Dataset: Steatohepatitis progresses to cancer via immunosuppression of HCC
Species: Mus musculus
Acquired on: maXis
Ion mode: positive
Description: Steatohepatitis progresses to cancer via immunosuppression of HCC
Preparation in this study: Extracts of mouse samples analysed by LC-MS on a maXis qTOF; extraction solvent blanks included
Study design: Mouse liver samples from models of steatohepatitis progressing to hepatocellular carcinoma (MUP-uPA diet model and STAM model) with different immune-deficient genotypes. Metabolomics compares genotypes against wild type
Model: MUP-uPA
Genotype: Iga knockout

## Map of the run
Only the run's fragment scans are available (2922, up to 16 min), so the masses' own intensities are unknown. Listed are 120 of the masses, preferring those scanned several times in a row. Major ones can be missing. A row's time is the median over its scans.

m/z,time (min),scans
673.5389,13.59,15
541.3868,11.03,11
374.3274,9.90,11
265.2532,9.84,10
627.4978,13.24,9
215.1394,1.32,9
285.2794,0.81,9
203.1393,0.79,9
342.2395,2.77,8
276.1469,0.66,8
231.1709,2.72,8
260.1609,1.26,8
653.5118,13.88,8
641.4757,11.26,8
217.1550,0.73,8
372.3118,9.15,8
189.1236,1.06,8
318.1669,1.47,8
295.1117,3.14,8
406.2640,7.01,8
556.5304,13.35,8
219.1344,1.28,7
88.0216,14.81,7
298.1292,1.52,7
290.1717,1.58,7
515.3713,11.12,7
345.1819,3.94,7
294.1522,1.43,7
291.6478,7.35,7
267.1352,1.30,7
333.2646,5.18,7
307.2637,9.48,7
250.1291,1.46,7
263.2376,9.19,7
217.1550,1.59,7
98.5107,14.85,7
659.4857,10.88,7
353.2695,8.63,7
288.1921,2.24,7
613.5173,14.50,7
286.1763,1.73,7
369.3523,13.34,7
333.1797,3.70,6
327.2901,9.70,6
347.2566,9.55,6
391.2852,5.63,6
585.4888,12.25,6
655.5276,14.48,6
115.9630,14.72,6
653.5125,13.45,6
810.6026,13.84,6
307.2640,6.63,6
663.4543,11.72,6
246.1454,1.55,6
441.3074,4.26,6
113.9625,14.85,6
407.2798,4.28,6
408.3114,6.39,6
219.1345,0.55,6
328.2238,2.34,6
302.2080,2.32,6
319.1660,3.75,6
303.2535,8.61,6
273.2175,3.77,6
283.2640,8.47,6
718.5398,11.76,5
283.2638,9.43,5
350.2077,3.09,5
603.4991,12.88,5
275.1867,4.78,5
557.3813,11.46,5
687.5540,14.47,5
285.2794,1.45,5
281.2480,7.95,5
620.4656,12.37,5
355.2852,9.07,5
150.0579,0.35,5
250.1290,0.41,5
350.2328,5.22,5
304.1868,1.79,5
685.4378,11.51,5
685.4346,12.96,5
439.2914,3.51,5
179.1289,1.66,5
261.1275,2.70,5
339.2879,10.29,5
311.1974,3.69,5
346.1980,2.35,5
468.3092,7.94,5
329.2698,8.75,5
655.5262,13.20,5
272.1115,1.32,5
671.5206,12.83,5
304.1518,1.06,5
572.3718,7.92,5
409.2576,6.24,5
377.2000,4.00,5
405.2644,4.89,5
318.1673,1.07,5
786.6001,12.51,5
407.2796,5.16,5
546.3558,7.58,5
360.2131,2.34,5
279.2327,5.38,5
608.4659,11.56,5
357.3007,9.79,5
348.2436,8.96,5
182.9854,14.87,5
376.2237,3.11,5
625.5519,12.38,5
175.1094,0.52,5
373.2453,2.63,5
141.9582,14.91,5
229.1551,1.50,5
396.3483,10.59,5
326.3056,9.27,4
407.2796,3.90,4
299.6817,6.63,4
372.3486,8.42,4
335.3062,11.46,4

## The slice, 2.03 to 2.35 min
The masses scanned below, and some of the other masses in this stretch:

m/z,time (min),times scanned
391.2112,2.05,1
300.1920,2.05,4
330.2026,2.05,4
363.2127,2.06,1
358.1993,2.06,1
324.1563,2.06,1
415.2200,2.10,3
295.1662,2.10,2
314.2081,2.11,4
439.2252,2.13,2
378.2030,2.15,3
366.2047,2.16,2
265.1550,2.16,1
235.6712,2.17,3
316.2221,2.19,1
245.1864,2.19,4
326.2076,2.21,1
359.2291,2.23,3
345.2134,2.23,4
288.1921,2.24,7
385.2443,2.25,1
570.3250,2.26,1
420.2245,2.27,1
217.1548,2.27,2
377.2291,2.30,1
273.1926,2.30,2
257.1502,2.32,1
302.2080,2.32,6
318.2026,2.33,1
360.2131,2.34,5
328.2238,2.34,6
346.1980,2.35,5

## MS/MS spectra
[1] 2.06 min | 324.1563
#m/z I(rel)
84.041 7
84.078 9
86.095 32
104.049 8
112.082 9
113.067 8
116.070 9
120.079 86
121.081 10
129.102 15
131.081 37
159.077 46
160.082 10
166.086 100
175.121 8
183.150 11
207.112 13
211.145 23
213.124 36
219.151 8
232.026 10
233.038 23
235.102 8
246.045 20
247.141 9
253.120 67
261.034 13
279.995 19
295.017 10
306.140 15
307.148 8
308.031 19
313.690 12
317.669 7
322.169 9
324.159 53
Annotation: Small ions: 159.077 C6H11N2O3+, 131.081 C5H11N2O2+, 129.102 C6H13N2O+, 116.070 C5H10NO2+, 104.049 C7H6N+.

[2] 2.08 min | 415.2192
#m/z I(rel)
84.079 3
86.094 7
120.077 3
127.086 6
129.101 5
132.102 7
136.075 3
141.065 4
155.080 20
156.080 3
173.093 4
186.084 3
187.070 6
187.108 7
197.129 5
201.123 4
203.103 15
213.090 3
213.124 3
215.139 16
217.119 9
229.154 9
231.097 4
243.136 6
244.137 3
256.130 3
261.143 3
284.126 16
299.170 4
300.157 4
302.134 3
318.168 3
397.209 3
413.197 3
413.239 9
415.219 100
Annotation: Ion formula probably C18H31N4O7+. (p = 0.51).
Annotated peaks: m/z 120.077 C3H10N3O2+; m/z 127.086 C6H11N2O+; m/z 132.102 C6H14NO2+; m/z 136.075 C8H10NO+; m/z 155.080 C7H11N2O2+; m/z 156.080 C11H10N+; m/z 173.093 C7H13N2O3+; m/z 187.108 C8H15N2O3+; m/z 201.123 C9H17N2O3+; m/z 203.103 C8H15N2O4+; m/z 213.090 C14H13O2+; m/z 215.139 C10H19N2O3+; m/z 217.119 C9H17N2O4+; m/z 229.154 C11H21N2O3+; m/z 231.097 C9H15N2O5+; m/z 256.130 C13H20O5+•; m/z 261.143 C11H21N2O5+; m/z 299.170 C13H23N4O4+; m/z 302.134 C12H20N3O6+; m/z 397.209 C18H29N4O6+ (loss of H2O); m/z 415.219 C18H31N4O7+ precursor

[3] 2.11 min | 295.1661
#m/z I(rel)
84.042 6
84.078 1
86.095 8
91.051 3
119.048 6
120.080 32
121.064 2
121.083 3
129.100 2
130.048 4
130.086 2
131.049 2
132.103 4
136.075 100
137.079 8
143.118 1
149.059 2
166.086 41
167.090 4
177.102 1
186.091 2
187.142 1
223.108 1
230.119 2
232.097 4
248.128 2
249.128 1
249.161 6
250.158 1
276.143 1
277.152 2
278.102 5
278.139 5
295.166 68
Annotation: Ion C15H23N2O4+, likely [M+H]+ of C15H22N2O4; structure open. This scan alone may not settle the call. (p = 0.84).
Annotated peaks: m/z 119.048 C8H7O+; m/z 120.080 C8H10N+; m/z 132.103 C6H14NO2+; m/z 136.075 C8H10NO+; m/z 166.086 C9H12NO2+; m/z 278.139 C15H20NO4+ (loss of NH3); m/z 295.166 C15H23N2O4+ precursor

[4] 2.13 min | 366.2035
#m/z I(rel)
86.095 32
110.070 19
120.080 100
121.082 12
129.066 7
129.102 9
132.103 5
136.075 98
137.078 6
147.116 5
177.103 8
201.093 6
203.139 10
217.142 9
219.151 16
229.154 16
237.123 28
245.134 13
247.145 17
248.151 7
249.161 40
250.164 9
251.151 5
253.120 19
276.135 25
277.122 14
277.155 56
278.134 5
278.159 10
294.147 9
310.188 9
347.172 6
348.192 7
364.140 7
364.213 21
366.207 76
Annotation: Small ions: 129.102 C6H13N2O+, 129.066 C5H9N2O2+, 120.080 C8H10N+. Tentative formulas, best first: C16H33NO6P+, score 0.21; C18H28N3O5+, score 0.10.

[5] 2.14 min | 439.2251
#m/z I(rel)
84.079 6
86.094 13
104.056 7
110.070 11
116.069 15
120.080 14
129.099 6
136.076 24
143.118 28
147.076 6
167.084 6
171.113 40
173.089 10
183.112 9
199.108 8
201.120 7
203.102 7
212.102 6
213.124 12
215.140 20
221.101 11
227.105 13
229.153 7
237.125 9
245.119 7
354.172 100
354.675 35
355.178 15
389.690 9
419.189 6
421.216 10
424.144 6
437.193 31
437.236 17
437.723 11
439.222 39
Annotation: Small ions: 147.076 C5H11N2O3+, 143.118 C7H15N2O+, 136.076 C8H10NO+.

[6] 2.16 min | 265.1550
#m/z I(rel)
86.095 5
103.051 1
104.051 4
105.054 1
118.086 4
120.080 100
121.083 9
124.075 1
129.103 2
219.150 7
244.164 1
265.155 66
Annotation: Ion formula C14H21N2O3+; adduct and structure open. This scan alone may not settle the call.

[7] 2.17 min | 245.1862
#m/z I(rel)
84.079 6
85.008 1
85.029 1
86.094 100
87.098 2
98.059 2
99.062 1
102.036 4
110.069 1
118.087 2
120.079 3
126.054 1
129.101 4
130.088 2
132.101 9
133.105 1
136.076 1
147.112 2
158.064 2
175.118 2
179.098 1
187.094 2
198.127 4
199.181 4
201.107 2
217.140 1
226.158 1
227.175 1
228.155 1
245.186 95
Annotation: Ion formula C12H25N2O3+; adduct and structure open. This scan alone may not settle the call. Some main peaks are unassigned, so the spectrum may be mixed.

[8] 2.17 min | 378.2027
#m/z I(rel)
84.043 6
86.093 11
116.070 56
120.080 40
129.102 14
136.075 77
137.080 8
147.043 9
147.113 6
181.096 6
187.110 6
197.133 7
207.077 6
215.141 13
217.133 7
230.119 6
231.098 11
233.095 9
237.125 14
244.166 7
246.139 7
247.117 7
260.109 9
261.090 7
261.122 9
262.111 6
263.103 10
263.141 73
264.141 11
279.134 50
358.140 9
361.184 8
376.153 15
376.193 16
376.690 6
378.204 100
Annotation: Small ions: 147.113 C6H15N2O2+, 129.102 C6H13N2O+.

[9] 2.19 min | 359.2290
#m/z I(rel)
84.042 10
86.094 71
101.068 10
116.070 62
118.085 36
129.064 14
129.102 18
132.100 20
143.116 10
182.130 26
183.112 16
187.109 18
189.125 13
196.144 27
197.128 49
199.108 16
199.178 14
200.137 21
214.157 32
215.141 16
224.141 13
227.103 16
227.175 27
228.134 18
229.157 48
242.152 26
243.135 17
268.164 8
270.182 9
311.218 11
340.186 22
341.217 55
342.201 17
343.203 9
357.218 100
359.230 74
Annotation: Ion formula C16H31N4O5+; adduct and structure open. (p = 0.91).
Annotated peaks: m/z 116.070 C5H10NO2+; m/z 129.102 C6H13N2O+; m/z 183.112 C9H15N2O2+; m/z 187.109 C11H13N3+•; m/z 196.144 C10H18N3O+; m/z 197.128 C10H17N2O2+; m/z 199.108 C9H15N2O3+; m/z 215.141 C13H17N3+•; m/z 224.141 C13H20O3+•; m/z 227.103 C10H15N2O4+; m/z 227.175 C12H23N2O2+; m/z 228.134 C10H18N3O3+; m/z 229.157 C14H19N3+•; m/z 242.152 C14H18N4+•; m/z 243.135 C14H17N3O+•; m/z 268.164 C13H22N3O3+ (loss of C3H9NO2); m/z 270.182 C13H24N3O3+ (loss of C3H7NO2); m/z 341.217 C16H29N4O4+ (loss of H2O); m/z 342.201 C16H28N3O5+ (loss of NH3); m/z 359.230 C16H31N4O5+ precursor

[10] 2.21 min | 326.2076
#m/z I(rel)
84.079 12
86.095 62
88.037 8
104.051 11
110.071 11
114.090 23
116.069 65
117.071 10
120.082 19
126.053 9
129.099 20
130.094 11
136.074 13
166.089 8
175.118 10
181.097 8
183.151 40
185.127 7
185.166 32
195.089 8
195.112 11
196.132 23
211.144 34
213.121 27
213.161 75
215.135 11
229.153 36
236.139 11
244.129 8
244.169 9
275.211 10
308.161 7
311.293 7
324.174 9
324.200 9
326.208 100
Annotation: Ion formula C16H28N3O4+; adduct and structure open. This scan alone may not settle the call.

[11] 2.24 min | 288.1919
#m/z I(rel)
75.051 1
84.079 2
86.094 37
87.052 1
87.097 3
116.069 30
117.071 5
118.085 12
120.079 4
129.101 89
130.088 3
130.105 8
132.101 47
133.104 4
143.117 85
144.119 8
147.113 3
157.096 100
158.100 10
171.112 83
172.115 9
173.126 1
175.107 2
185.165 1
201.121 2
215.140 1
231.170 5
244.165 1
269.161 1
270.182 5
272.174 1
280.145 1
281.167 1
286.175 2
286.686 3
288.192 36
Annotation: Ion C13H26N3O4+, likely [M+H]+ of C13H25N3O4; structure open. This scan alone may not settle the call. (p = 0.75).
Annotated peaks: m/z 118.085 C5H12NO2+; m/z 129.101 C6H13N2O+; m/z 143.117 C7H15N2O+; m/z 157.096 C7H13N2O2+; m/z 171.112 C8H15N2O2+; m/z 231.170 C11H23N2O3+ (loss of C2H3NO); m/z 288.192 C13H26N3O4+ precursor
Possible structures for C13H25N3O4 [M+H]+ (probability): Ile-Gly-Val, CCC(C)C(N)C(=O)NCC(=O)NC(C(=O)O)C(C)C (10%); Gly-Ile-Val, CCC(C)C(NC(=O)CN)C(=O)NC(C(=O)O)C(C)C (6%); Gly-Leu-Val, CC(C)CC(NC(=O)CN)C(=O)NC(C(=O)O)C(C)C (4%); Leu-Gly-Val, CC(C)CC(N)C(=O)NCC(=O)NC(C(=O)O)C(C)C (4%); something else (76%)

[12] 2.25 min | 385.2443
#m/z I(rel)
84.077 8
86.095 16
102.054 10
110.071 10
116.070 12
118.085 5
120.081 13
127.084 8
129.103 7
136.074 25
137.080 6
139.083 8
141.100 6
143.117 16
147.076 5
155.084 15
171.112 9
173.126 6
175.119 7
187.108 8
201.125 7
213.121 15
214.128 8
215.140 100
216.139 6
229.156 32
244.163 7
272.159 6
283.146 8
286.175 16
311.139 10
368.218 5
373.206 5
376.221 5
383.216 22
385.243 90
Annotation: Ion formula C18H33N4O5+; adduct and structure open. This scan alone may not settle the call.

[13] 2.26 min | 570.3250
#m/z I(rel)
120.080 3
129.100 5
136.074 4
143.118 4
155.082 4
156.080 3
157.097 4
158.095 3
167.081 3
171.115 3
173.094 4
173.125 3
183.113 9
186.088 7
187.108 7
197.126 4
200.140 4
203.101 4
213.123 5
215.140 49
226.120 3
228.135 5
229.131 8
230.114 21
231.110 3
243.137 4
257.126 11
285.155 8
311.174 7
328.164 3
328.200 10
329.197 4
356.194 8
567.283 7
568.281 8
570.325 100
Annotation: Ion formula probably C25H44N7O8+. This scan alone may not settle the call. (p = 0.73).
Annotated peaks: m/z 120.080 C8H10N+; m/z 143.118 C7H15N2O+; m/z 156.080 C11H10N+; m/z 157.097 C7H13N2O2+; m/z 167.081 C8H11N2O2+; m/z 183.113 C9H15N2O2+; m/z 187.108 C8H15N2O3+; m/z 213.123 C10H17N2O3+; m/z 230.114 C10H12N7+; m/z 243.137 C16H19O2+; m/z 311.174 C19H23N2O2+; m/z 328.200 C19H26N3O2+; m/z 329.197 C18H25N4O2+; m/z 356.194 C17H28N2O6+•; m/z 570.325 C25H44N7O8+ precursor

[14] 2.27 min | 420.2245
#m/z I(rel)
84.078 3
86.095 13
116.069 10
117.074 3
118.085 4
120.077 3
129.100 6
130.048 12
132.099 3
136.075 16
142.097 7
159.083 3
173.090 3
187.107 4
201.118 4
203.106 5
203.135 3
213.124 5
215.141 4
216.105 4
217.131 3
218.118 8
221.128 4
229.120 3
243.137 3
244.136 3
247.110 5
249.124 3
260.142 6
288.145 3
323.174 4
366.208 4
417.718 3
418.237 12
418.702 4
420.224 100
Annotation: Ion C20H30N5O5+, likely [M+H]+ of C20H29N5O5; structure open. This scan alone may not settle the call. (p = 0.77).
Annotated peaks: m/z 120.077 C3H10N3O2+; m/z 136.075 C8H10NO+; m/z 142.097 C6H12N3O+; m/z 187.107 C8H15N2O3+; m/z 203.106 C13H15O2+; m/z 213.124 C10H17N2O3+; m/z 215.141 C13H17N3+•; m/z 218.118 C13H16NO2+; m/z 221.128 C12H17N2O2+; m/z 229.120 C13H15N3O+•; m/z 243.137 C16H19O2+; m/z 249.124 C13H17N2O3+; m/z 288.145 C14H18N5O2+; m/z 323.174 C18H21N5O+•; m/z 420.224 C20H30N5O5+ precursor
Possible structures for C20H29N5O5 [M+H]+ (probability): NC(N)=NCCCCC(=O)NC(Cc1ccc(O)cc1)C(=O)N1CCCC1C(=O)O (in silico) (16%); something else (84%)

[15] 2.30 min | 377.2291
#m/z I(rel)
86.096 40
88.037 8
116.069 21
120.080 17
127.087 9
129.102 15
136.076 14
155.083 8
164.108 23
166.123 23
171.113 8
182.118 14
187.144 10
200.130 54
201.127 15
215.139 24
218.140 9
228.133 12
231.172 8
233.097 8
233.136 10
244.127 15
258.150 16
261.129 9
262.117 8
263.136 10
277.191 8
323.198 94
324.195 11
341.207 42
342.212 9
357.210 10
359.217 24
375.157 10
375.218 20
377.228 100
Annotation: Ion C17H33N2O7+, likely [M+H]+ of C17H32N2O7; structure open. (p = 0.78).
Annotated peaks: m/z 86.096 C5H12N+; m/z 120.080 C8H10N+; m/z 127.087 C6H11N2O+; m/z 129.102 C6H13N2O+; m/z 136.076 C8H10NO+; m/z 166.123 C10H16NO+; m/z 171.113 C8H15N2O2+; m/z 182.118 C10H16NO2+; m/z 187.144 C9H19N2O2+; m/z 200.130 C13H16N2+•; m/z 201.127 C14H17O+; m/z 215.139 C10H19N2O3+; m/z 277.191 C16H25N2O2+; m/z 341.207 C17H29N2O5+ (loss of 2 H2O); m/z 359.217 C17H31N2O6+ (loss of H2O); m/z 377.228 C17H33N2O7+ precursor

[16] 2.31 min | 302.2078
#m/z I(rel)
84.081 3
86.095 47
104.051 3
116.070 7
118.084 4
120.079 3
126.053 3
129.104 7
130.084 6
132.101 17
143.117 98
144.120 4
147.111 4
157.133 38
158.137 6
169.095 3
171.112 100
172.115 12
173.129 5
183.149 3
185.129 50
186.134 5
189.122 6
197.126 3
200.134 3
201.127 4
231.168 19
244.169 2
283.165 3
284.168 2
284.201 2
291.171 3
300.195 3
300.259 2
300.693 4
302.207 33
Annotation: Ion C14H28N3O4+, likely [M+H]+ of C14H27N3O4; structure open. This scan alone may not settle the call. (p = 0.91).
Annotated peaks: m/z 116.070 C5H10NO2+; m/z 143.117 C7H15N2O+; m/z 157.133 C8H17N2O+; m/z 171.112 C8H15N2O2+; m/z 185.129 C9H17N2O2+; m/z 189.122 C8H17N2O3+; m/z 302.207 C14H28N3O4+ precursor

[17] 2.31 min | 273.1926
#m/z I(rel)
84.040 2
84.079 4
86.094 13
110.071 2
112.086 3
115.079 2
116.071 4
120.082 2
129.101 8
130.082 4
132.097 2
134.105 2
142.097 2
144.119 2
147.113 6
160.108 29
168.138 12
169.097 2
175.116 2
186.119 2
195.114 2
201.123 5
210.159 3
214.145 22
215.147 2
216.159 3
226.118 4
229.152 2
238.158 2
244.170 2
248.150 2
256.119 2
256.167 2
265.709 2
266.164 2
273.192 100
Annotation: Ion formula C12H25N4O3+; adduct and structure open. This scan alone may not settle the call.

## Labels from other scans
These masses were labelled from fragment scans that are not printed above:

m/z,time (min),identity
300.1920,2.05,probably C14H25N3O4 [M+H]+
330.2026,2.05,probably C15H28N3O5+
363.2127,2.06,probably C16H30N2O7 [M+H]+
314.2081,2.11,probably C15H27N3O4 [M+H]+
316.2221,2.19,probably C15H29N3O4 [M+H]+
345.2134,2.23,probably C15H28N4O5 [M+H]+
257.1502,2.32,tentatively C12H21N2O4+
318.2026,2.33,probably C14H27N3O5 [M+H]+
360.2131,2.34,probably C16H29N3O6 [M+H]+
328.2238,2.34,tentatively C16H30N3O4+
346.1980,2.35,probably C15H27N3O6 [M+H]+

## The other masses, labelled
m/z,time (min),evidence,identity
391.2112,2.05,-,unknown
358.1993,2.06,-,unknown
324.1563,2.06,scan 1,unknown
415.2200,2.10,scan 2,tentatively C18H31N4O7+
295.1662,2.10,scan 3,probably C15H22N2O4 [M+H]+
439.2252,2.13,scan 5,unknown
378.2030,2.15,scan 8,unknown
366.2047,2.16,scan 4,unknown
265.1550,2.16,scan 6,probably C14H21N2O3+
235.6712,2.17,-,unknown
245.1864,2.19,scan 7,probably C12H25N2O3+ (the spectrum may be mixed)
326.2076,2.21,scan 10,probably C16H28N3O4+
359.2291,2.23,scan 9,C16H31N4O5+
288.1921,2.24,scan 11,probably C13H25N3O4 [M+H]+
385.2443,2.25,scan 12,probably C18H33N4O5+
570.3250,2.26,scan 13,tentatively C25H44N7O8+
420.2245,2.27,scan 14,probably C20H29N5O5 [M+H]+
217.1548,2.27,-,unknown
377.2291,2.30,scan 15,probably C17H32N2O7 [M+H]+
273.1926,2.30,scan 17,probably C12H25N4O3+
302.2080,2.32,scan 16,probably C14H27N3O4 [M+H]+